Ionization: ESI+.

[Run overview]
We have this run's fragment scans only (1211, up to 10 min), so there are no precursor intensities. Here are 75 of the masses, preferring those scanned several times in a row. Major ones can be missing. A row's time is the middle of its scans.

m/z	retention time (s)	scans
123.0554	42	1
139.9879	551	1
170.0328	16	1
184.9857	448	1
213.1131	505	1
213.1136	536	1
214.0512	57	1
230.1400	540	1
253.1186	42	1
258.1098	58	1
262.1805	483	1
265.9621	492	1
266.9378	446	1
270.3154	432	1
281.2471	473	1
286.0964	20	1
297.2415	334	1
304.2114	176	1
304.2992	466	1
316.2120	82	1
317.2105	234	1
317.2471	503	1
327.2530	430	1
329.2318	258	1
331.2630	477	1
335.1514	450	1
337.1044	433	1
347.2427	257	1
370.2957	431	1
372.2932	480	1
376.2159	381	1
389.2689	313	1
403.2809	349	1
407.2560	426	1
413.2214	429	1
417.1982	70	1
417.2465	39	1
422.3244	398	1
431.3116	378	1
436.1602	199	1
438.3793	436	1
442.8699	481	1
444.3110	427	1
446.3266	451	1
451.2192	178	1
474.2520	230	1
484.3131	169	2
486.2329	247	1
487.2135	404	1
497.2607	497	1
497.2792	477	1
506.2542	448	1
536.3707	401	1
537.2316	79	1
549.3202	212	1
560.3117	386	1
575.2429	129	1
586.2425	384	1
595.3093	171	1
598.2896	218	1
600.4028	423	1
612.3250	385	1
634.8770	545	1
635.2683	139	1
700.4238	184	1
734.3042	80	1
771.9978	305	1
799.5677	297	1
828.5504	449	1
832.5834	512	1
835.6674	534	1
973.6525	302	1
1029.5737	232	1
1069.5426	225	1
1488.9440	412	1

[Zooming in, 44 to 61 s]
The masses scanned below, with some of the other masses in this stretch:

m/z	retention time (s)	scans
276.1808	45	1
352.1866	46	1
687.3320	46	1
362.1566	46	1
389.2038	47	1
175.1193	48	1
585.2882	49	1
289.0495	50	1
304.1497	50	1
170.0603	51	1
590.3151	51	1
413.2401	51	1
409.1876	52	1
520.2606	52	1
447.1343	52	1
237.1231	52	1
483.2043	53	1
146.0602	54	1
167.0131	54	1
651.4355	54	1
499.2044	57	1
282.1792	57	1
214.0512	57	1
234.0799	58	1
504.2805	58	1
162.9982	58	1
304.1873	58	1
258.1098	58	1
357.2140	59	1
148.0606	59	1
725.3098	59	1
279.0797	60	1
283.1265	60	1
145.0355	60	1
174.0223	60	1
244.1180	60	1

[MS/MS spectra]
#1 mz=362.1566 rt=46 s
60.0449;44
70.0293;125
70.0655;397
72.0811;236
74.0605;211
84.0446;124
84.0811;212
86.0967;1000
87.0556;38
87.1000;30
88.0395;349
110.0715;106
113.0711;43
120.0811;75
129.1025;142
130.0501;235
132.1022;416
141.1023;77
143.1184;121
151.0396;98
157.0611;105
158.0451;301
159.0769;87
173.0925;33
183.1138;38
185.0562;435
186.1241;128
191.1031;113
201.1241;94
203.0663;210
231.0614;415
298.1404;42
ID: Precursor loses C6H8O6 to 186.1241. Peaks explained: 231.0614 C8H11N2O6+, 185.0562 C7H9N2O4+, 132.1022 C6H14NO2+, 88.0395 C3H6NO2+, 86.0967 C5H12N+, 70.0655 C4H8N+. C14H24N3O8+; most likely C14H23N3O8 as [M+H]+. No structure assigned. (p = 0.95). Class: Polypeptides.
Chance of each structure for C14H23N3O8 [M+H]+: Asp-Asp-Ile, CCC(C)C(NC(=O)C(CC(=O)O)NC(=O)C(N)CC(=O)O)C(=O)O 15% | Asp-Asp-Leu, CC(C)CC(NC(=O)C(CC(=O)O)NC(=O)C(N)CC(=O)O)C(=O)O 14% | none of these 71%

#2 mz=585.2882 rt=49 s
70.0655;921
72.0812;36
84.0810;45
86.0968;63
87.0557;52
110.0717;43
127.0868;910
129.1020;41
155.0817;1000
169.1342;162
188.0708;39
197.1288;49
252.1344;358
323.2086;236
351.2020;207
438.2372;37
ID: Assigned ions: 252.1344 C12H18N3O3+, 155.0817 C7H11N2O2+, 127.0868 C6H11N2O+, 70.0655 C4H8N+. C25H41N6O10+; most likely C25H40N6O10 as [M+H]+. No structure assigned. (p = 0.96).
Chance of each structure for C25H40N6O10 [M+H]+: CC(C)C(NC(=O)C1CCCN1C(=O)C1CCCN1C(=O)CN)C(=O)NC(CO)C(=O)NC(CCC(=O)O)C(=O)O (in silico) 21% | none of these 79%

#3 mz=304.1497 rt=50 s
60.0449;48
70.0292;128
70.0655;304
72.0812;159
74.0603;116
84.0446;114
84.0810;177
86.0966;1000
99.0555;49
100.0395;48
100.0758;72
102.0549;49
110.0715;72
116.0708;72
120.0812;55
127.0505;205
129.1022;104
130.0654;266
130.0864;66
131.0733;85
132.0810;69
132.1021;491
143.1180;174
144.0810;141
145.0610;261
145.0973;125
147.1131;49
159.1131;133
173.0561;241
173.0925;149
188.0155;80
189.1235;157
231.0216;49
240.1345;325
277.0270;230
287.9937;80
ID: Precursor loses CH2O2 + H2O to 240.1345. C12H22N3O6+; most likely C12H21N3O6 as [M+H]+. No structure assigned. (p = 0.86)

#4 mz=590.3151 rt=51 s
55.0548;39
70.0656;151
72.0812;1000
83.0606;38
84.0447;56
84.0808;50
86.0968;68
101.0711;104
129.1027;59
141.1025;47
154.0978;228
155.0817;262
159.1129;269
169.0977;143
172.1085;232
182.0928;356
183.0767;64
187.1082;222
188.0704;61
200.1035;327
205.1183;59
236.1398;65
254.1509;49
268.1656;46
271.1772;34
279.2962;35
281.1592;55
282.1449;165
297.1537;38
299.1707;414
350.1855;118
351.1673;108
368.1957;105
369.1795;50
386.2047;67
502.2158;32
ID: Fragment formulas: 200.1035 C8H14N3O3+, 182.0928 C8H12N3O2+, 172.1085 C7H14N3O2+, 159.1129 C7H15N2O2+, 155.0817 C7H11N2O2+, 72.0812 C4H10N+. C24H44N7O10+; most likely C24H43N7O10 as [M+H]+. No structure assigned. (p = 0.79).
Chance of each structure for C24H43N7O10 [M+H]+: CC(NC(=O)C(N)CCC(N)=O)C(=O)NC(C(=O)NC(CO)C(=O)NC(C(=O)NC(CO)C(=O)O)C(C)C)C(C)C (in silico) 15% | none of these 85%

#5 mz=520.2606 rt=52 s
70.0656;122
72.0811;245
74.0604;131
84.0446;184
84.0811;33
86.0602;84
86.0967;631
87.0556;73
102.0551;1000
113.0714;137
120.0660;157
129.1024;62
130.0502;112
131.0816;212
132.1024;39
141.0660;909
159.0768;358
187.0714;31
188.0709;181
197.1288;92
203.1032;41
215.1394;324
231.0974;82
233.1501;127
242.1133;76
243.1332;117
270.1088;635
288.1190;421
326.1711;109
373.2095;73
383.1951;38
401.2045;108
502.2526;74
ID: Peaks explained: 141.0660 C6H9N2O2+, 102.0551 C4H8NO2+. C21H38N5O10+; most likely C21H37N5O10 as [M+H]+. No structure assigned. (p = 0.96). Class: Polypeptides.
Chance of each structure for C21H37N5O10 [M+H]+: CC(C)CC(NC(=O)C(CCC(=O)O)NC(=O)C(NC(=O)CN)C(C)O)C(=O)NC(C(=O)O)C(C)O (in silico) 14% | none of these 86%

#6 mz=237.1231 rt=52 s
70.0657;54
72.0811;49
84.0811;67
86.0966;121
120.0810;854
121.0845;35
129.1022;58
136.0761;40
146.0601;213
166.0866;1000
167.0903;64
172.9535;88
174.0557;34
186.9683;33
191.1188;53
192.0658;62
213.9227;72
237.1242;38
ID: C12H17N2O3+; most likely C12H16N2O3 as [M+H]+. No structure assigned. (p = 0.97). Class: Carboxylic acids and derivatives.
Chance of each structure for C12H16N2O3 [M+H]+: Ala-phe, CC(N)C(=O)NC(Cc1ccccc1)C(=O)O 26% | beta-Ala-Phe, NCCC(=O)NC(Cc1ccccc1)C(=O)O 5% | 2-[[2-(methylamino)acetyl]amino]-3-phenylpropanoic acid, CNCC(=O)NC(Cc1ccccc1)C(=O)O (in silico) 3% | none of these 66%

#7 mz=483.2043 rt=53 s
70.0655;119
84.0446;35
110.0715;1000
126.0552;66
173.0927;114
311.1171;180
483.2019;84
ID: C20H31N6O6S+; most likely C20H30N6O6S as [M+H]+. No structure assigned. A better scan would help confirm this. (p = 0.74).
Chance of each structure for C20H30N6O6S [M+H]+: CSCCC(NC(C)=O)C(=O)NC(Cc1cnc[nH]1)C(=O)N1CCCC1C(=O)NCC(=O)O (in silico) 17% | none of these 83%

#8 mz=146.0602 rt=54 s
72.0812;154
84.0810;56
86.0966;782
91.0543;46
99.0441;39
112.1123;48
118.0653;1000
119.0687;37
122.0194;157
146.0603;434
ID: Precursor loses CO to 118.0653. Ion formula C9H8NO+; adduct and structure open. A better scan would help confirm this.

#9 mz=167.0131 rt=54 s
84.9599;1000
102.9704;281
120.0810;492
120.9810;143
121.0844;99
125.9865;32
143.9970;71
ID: Likely calcium adduct ion: CaC5H7N2O2+. (p = 0.86)

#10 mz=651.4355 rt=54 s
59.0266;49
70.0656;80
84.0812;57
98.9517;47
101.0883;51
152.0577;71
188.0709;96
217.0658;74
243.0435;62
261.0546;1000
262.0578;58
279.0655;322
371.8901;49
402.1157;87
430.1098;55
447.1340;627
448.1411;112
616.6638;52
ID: Fragments with one fitting formula: 84.0812 C5H10N+, 70.0656 C4H8N+. No confident formula. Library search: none.

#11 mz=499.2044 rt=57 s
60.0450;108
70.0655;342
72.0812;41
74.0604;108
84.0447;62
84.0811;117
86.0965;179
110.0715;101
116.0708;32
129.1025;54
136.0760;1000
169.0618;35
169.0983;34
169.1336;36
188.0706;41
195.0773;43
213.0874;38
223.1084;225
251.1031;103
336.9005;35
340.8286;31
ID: Fragments with one fitting formula: 136.0760 C8H10NO+, 86.0965 C5H12N+, 84.0811 C5H10N+, 70.0655 C4H8N+, 60.0450 C2H6NO+. No confident formula. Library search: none.

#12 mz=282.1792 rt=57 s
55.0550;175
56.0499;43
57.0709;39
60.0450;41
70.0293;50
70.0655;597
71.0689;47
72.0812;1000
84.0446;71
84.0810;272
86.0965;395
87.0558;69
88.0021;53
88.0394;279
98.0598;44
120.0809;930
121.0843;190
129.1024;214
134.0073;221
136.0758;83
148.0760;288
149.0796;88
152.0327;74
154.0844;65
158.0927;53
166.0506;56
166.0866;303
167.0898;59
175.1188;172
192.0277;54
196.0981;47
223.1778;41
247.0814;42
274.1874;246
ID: Fragments with one fitting formula: 88.0394 C3H6NO2+, 86.0965 C5H12N+, 84.0810 C5H10N+, 72.0812 C4H10N+, 70.0655 C4H8N+. No confident formula. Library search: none.

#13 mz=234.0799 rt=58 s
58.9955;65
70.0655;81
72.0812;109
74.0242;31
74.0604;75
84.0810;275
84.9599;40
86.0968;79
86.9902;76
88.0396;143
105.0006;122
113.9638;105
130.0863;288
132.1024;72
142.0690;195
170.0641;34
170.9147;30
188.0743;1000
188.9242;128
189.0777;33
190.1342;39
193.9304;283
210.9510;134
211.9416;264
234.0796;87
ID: Assigned product ions: 188.0743 C8H14NO2S+, 142.0690 C7H12NS+, 130.0863 C6H12NO2+, 84.0810 C5H10N+. C9H16NO4S+; most likely C9H15NO4S as [M+H]+. No structure assigned. (p = 0.95). Class: Carboxylic acids and derivatives.
Chance of each structure for C9H15NO4S [M+H]+: CC(C)CC1(C(=O)O)NC(C(=O)O)CS1 (in silico) 17% | CCCCC1NC(C(=O)O)C(C(=O)O)S1 (in silico) 3% | none of these 80%

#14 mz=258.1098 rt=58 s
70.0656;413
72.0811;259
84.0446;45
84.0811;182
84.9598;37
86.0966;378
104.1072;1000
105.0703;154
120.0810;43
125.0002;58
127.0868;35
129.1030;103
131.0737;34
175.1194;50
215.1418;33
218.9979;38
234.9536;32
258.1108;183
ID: Candidate ion formulas, none certain: C8H21NO6P+ 0.59; C10H21KNO4+ 0.10. Assuming C8H21NO6P+: fragment formulas: 104.1072 C5H14NO+, 86.0966 C5H12N+, 70.0656 C4H8N+. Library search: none.

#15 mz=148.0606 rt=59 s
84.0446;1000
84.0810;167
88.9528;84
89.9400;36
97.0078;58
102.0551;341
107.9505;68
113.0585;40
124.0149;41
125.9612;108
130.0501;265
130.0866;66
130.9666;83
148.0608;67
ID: Precursor loses H2O to 130.0501, CH2O2 to 102.0551, CH2O2 + H2O to 84.0446. [M+H]+ of C5H9NO4, probably glutamic acid, NC(CCC(=O)O)C(=O)O. (p = 0.89). Class: Carboxylic acids and derivatives. A better scan would help confirm this.
Chance of each structure for C5H9NO4 [M+H]+: glutamic acid, NC(CCC(=O)O)C(=O)O 89% | none of these 11%

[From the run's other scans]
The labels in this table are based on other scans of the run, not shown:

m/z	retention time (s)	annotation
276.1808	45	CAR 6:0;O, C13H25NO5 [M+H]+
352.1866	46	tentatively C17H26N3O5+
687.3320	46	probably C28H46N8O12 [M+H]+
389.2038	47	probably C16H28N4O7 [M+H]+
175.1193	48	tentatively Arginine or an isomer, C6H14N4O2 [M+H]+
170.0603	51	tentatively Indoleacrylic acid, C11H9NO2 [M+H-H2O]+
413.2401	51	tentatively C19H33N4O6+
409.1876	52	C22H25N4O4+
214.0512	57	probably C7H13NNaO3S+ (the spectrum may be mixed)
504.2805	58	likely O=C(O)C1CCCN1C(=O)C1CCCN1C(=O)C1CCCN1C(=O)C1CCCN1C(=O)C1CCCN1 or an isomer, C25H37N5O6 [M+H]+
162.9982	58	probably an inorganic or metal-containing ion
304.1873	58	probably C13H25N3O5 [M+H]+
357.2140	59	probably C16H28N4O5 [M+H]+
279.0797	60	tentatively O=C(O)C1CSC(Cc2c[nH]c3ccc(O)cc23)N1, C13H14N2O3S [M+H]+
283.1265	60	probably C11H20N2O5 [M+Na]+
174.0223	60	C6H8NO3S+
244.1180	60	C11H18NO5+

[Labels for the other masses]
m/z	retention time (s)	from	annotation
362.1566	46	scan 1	probably C14H23N3O8 [M+H]+
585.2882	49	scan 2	probably C25H40N6O10 [M+H]+
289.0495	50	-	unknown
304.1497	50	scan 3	probably C12H21N3O6 [M+H]+
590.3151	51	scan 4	probably C24H43N7O10 [M+H]+
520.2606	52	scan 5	probably C21H37N5O10 [M+H]+
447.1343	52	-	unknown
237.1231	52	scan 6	probably C12H16N2O3 [M+H]+
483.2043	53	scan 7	probably C20H30N6O6S [M+H]+
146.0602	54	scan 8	probably C9H8NO+
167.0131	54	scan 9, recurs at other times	probably a calcium adduct ion (perhaps background, or a peak's tail)
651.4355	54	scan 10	unknown
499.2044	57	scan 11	unknown
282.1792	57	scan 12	unknown
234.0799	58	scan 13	probably C9H15NO4S [M+H]+
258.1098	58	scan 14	unknown
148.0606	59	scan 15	likely glutamic acid, C5H9NO4 [M+H]+
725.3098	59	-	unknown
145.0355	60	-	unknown